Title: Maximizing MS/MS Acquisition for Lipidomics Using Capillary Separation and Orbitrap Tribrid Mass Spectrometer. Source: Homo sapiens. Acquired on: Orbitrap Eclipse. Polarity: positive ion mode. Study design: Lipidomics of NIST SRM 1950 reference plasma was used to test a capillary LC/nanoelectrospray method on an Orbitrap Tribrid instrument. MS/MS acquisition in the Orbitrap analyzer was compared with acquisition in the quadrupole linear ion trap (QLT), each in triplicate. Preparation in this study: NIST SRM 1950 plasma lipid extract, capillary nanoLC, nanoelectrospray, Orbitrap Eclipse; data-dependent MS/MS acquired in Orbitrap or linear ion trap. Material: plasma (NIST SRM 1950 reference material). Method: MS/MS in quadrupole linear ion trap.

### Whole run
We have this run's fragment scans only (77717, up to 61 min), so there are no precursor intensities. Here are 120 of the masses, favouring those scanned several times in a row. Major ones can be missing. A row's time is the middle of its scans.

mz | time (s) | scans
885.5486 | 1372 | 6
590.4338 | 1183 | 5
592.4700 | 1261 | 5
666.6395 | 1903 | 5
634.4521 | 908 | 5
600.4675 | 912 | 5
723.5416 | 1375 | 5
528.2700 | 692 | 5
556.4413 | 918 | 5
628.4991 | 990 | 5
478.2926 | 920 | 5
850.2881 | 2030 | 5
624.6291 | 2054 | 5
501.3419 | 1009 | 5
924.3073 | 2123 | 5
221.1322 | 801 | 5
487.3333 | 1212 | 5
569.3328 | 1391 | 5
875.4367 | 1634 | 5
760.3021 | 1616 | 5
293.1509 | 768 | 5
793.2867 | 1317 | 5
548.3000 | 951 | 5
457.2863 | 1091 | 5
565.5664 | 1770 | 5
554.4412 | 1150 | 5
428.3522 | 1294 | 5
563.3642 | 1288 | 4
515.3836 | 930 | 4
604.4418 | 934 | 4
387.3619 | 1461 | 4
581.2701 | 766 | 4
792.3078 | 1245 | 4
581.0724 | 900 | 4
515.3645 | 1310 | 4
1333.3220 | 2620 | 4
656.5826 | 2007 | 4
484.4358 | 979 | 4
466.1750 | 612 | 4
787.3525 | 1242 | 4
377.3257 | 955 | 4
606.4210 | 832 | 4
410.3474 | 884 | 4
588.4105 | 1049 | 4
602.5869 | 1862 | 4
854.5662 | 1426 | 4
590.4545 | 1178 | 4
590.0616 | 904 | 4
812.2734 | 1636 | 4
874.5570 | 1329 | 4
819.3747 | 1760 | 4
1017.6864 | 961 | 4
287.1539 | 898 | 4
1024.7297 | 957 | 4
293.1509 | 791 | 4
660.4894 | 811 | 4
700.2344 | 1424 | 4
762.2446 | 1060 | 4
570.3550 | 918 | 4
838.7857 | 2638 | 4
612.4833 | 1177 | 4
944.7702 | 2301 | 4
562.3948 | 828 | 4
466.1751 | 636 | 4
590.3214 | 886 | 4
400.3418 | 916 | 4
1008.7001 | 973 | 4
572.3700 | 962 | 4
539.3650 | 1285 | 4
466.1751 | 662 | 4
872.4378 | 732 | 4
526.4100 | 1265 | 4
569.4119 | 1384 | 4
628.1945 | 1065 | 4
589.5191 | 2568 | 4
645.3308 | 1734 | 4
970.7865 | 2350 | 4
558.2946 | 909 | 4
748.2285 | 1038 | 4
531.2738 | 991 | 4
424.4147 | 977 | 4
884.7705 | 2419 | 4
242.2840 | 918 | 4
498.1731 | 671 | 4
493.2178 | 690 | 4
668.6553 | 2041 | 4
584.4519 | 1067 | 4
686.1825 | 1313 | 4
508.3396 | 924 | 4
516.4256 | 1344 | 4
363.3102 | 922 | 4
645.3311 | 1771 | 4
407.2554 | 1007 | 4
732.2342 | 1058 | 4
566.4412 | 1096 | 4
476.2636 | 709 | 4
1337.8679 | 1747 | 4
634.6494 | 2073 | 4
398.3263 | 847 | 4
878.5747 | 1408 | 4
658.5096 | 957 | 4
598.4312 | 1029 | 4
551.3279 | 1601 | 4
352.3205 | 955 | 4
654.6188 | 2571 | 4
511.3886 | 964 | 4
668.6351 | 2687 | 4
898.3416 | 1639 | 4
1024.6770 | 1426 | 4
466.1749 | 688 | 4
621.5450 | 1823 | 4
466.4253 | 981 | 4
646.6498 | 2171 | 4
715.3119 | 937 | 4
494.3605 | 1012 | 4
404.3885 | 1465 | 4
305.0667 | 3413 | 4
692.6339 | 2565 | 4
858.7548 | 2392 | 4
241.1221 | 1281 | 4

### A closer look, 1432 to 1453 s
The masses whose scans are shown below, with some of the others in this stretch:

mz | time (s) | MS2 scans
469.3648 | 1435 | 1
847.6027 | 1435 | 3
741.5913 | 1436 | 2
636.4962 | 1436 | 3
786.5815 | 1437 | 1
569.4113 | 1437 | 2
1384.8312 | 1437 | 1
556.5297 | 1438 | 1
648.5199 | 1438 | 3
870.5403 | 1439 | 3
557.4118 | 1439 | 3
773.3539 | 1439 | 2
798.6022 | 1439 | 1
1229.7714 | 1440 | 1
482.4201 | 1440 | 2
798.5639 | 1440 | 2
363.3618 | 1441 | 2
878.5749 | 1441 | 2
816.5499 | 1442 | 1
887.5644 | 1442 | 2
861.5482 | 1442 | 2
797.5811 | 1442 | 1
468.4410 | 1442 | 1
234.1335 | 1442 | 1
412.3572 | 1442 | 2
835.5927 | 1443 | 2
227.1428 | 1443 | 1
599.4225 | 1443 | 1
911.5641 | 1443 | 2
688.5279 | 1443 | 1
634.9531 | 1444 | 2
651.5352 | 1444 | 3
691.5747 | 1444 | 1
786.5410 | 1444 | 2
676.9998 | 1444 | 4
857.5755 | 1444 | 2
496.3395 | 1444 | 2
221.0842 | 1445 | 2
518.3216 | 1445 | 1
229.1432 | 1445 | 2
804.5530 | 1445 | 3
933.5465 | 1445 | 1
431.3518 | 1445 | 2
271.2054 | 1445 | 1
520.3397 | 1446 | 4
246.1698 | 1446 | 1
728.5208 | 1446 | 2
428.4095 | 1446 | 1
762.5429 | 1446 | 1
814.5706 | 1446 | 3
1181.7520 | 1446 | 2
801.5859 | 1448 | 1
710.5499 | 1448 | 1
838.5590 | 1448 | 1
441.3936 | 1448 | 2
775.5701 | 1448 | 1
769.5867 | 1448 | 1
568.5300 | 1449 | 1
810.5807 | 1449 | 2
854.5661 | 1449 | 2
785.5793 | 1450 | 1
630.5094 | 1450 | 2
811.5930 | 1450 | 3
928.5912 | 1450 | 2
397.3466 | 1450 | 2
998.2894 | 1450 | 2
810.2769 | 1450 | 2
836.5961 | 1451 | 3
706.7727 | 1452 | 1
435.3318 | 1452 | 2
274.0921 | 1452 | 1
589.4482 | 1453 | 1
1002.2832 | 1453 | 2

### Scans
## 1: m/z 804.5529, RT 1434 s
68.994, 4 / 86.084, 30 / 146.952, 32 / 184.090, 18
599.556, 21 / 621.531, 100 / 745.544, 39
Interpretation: Ion formula C44H80NNaO8P+; adduct and structure open. This scan alone may not settle the call.

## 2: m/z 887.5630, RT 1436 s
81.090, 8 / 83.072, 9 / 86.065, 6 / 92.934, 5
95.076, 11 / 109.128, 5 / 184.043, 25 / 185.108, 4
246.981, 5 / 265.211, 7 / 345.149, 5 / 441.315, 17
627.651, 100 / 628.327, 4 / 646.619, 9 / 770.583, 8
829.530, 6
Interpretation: Tentative composition C47H84O13P+. This ion alone may not settle the call. Much of the strong signal is not assigned to this ion.

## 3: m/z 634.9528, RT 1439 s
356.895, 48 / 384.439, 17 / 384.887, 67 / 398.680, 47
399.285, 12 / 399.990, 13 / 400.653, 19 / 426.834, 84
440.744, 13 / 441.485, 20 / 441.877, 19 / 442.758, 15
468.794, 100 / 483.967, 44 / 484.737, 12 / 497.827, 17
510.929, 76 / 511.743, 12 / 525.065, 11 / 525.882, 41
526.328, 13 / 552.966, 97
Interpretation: Reads as inorganic or metal-containing ion.

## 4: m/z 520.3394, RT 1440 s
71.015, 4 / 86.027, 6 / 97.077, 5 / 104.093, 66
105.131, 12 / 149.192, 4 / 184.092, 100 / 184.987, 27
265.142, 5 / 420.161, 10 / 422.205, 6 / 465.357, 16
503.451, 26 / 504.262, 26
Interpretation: Ion formula C26H51NO7P+; adduct and structure open. This scan alone may not settle the call. Much of the strong signal is not assigned to this ion.

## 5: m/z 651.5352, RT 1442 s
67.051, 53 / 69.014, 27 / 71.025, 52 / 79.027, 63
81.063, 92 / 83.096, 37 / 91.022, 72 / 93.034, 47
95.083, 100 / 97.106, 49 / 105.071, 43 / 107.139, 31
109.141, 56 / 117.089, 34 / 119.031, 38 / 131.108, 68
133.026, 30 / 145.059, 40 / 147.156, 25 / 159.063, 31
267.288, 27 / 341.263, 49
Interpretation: Tentative composition C43H71O4+. This scan alone may not settle the call.

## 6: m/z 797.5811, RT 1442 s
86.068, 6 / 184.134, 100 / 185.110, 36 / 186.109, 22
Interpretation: Tentative composition C44H82N2O8P+.

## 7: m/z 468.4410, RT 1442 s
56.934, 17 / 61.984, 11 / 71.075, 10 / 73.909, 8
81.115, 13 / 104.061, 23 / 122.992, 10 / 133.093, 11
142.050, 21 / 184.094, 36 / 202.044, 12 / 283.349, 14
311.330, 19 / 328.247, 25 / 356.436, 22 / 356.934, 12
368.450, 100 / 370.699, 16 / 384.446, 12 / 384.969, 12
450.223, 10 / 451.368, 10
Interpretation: No formula scored well. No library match.

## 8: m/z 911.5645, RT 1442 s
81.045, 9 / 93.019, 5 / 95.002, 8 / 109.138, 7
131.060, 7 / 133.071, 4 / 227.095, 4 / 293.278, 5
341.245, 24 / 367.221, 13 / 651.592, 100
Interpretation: A weak lead: PI 40:6, C49H83O13P, [M+H]+. This scan alone may not settle the call.
Assigned peaks: m/z 651.592 C41H79O5+; m/z 341.245 C16H38O5P+

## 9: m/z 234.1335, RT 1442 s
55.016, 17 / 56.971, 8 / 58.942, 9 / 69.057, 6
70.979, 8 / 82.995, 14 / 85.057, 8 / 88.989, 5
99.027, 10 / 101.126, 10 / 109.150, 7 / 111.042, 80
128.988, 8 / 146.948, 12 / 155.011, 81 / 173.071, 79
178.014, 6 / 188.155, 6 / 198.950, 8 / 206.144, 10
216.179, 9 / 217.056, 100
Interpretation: Tentative composition C10H20NO5+. This scan alone may not settle the call. Much of the strong signal is not assigned to this ion.

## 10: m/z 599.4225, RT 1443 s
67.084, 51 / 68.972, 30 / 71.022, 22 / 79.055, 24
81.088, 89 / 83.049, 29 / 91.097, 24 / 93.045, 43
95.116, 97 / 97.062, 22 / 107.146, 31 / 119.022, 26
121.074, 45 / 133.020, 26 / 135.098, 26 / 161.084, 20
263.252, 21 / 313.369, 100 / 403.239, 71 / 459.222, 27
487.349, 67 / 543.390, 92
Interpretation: No formula scored well. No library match.

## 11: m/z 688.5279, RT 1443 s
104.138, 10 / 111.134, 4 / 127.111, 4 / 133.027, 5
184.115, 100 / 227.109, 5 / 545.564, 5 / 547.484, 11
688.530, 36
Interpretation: Tentative composition C38H75NO7P+. This ion alone may not settle the call. Much of the strong signal is not assigned to this ion.

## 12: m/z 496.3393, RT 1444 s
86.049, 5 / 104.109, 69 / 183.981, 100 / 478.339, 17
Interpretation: Tentative composition C24H51NO7P+.

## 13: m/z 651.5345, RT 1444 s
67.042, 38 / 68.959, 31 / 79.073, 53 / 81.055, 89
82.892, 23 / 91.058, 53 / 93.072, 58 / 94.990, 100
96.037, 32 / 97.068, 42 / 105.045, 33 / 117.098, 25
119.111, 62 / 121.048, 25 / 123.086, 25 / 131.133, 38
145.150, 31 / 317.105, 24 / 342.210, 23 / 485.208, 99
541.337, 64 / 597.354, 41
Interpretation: Tentative composition C43H71O4+. Much of the strong signal is not assigned to this ion.

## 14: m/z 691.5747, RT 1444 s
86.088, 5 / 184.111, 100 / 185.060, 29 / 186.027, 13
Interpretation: Tentative formulas, best first: C38H80N2O6P+, score 0.59. Top candidate: [M+H]+ of C38H79N2O6P. Under C38H80N2O6P+: assigned ions: 185.060 C12H9O2+, 184.111 C13H14N+. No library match.

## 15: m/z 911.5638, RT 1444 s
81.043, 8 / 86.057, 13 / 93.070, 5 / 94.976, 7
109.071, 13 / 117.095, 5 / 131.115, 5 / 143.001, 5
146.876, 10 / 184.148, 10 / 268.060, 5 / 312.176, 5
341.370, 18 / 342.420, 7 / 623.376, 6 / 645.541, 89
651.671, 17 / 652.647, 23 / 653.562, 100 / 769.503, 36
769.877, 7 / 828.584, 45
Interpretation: Lipid PI 40:6 (C49H83O13P, [M+H]+); chains and positions are not fixed. This scan alone may not settle the call.
Assigned peaks: m/z 645.541 C41H73O5+; m/z 93.070 C7H9+

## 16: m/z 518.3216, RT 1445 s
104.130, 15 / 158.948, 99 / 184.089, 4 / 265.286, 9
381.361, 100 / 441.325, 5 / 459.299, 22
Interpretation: Tentative composition C24H50NNaO7P+. This ion alone may not settle the call.

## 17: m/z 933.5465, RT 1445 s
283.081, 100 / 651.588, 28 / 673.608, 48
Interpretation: Comes out with scan 15, and the two masses fit one molecule, C49H83O13P, as [M+H]+ there and [M+Na]+ here. A weak lead: PI 40:6, C49H83O13P, [M+Na]+. This scan alone may not settle the call.
Assigned peaks: m/z 283.081 C13H15O7+

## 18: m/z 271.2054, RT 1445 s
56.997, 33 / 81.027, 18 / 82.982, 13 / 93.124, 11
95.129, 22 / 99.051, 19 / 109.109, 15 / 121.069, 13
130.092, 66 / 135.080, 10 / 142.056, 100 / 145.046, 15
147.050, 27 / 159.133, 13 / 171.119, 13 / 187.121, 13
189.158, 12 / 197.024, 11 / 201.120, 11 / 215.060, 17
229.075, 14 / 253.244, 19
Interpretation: No formula scored well. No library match.

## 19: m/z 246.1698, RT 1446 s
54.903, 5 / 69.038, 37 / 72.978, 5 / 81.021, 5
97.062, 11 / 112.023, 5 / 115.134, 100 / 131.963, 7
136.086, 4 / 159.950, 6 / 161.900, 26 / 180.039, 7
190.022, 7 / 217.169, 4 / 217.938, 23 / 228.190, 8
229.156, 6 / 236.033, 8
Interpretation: Tentative composition C12H24NO4+.

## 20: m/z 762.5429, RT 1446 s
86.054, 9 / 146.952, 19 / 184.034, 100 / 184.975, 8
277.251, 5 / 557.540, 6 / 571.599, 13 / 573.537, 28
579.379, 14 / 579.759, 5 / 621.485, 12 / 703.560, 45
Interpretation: Tentative composition C44H77NO7P+. Much of the strong signal is not assigned to this ion.

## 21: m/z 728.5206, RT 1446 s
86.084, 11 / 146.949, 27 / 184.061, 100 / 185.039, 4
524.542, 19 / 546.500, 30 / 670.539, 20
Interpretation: A weak lead: PC 30:0, C38H76NO8P, [M+Na]+. This ion alone may not settle the call.

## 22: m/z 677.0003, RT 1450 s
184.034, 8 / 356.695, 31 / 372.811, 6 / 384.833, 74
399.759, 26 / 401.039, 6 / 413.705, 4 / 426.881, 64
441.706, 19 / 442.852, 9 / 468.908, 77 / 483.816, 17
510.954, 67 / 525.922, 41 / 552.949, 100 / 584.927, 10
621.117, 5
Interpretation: Reads as inorganic or metal-containing ion.

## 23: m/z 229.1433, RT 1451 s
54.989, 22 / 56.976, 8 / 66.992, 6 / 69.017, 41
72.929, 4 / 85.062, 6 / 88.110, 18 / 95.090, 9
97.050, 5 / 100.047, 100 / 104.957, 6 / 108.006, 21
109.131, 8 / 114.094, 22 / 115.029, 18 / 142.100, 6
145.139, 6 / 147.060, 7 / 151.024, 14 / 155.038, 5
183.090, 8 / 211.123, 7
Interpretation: Tentative composition C12H21O4+. This ion alone may not settle the call. Much of the strong signal is not assigned to this ion.

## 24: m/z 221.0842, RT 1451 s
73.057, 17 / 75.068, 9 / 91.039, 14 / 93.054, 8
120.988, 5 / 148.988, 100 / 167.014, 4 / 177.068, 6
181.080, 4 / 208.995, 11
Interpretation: No formula scored well. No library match.

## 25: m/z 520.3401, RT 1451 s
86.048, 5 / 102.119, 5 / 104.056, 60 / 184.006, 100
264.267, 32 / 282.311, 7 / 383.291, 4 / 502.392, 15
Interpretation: Likely formula C26H50NO7P ([M+H]+, ion C26H51NO7P+). Likely class: Glycerophospholipids. This scan alone may not settle the call.
Assigned peaks: m/z 383.291 C19H44O5P+; m/z 264.267 C18H34N+

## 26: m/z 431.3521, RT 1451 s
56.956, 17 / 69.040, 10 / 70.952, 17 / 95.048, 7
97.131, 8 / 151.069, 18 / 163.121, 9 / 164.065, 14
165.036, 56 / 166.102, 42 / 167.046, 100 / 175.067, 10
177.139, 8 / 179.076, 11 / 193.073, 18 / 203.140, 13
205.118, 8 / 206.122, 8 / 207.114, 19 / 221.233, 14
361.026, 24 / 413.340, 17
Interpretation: Mass differences fit H2O to 413.340. No formula scored well. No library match.

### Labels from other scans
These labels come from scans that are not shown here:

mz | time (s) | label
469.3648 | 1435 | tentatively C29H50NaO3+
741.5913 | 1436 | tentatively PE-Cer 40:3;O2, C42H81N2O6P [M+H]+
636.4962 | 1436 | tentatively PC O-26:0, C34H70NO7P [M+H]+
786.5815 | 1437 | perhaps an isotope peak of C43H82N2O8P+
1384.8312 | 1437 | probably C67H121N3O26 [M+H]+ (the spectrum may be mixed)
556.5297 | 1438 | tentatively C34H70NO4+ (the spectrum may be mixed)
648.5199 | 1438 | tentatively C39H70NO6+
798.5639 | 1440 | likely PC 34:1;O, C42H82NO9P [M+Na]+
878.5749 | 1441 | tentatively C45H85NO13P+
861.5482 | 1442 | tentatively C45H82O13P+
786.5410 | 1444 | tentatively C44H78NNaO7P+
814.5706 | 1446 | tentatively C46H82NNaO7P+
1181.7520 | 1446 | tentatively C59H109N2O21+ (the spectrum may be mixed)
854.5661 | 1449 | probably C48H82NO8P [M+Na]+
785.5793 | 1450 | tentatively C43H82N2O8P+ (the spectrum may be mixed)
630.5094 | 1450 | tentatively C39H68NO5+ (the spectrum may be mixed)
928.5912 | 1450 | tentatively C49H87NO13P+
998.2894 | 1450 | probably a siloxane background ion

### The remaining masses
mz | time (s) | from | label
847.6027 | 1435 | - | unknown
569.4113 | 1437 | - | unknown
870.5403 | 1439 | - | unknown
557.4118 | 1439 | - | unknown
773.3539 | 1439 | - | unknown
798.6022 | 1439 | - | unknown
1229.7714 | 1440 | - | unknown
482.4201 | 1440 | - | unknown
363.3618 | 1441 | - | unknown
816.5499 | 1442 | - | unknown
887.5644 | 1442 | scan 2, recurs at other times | tentatively C47H84O13P+ (the spectrum may be mixed) (perhaps background, or a peak's tail)
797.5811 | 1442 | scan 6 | tentatively C44H82N2O8P+
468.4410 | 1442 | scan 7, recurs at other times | unknown (perhaps background, or a peak's tail)
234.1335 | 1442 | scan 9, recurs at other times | tentatively C10H20NO5+ (the spectrum may be mixed) (perhaps background, or a peak's tail)
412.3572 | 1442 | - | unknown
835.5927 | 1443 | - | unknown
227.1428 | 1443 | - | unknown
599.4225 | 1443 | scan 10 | unknown
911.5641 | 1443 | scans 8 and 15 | likely PI 40:6, C49H83O13P [M+H]+
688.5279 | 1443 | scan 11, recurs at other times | tentatively C38H75NO7P+ (the spectrum may be mixed) (perhaps background, or a peak's tail)
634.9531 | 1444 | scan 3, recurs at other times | probably an inorganic or metal-containing ion (perhaps background, or a peak's tail)
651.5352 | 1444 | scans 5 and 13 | tentatively C43H71O4+
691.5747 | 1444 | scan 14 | unknown
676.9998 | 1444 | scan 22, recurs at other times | probably an inorganic or metal-containing ion (perhaps background, or a peak's tail)
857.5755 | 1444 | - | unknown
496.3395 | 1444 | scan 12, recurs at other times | tentatively C24H51NO7P+ (perhaps background, or a peak's tail)
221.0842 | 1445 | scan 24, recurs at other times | unknown (perhaps background, or a peak's tail)
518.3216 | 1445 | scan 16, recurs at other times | tentatively C24H50NNaO7P+ (perhaps background, or a peak's tail)
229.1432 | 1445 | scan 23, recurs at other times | tentatively C12H21O4+ (the spectrum may be mixed) (perhaps background, or a peak's tail)
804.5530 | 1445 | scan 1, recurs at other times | probably C44H80NNaO8P+ (perhaps background, or a peak's tail)
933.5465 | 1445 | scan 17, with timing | probably [M+Na]+ of the molecule that gives 911.5641 (likely PI 40:6)
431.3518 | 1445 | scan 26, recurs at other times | unknown (perhaps background, or a peak's tail)
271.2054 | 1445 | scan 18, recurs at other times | unknown (perhaps background, or a peak's tail)
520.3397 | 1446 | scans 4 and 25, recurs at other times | probably C26H50NO7P [M+H]+ (perhaps background, or a peak's tail)
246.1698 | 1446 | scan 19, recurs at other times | tentatively C12H24NO4+ (perhaps background, or a peak's tail)
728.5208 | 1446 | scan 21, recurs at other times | tentatively PC 30:0, C38H76NO8P [M+Na]+ (perhaps background, or a peak's tail)
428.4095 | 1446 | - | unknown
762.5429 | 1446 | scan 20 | tentatively C44H77NO7P+ (the spectrum may be mixed)
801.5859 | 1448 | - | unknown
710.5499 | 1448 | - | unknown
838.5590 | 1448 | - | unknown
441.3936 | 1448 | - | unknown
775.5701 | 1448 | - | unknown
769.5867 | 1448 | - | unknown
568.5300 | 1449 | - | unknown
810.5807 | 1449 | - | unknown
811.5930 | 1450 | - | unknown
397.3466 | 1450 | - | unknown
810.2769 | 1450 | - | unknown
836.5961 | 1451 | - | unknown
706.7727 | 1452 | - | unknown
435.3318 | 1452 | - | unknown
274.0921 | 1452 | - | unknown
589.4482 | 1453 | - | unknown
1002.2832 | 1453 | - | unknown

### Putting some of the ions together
- At 1443 s, 2 masses probably come from one molecule, likely PI 40:6 (C49H83O13P): 911.5641 [M+H]+ and 933.5465 [M+Na]+.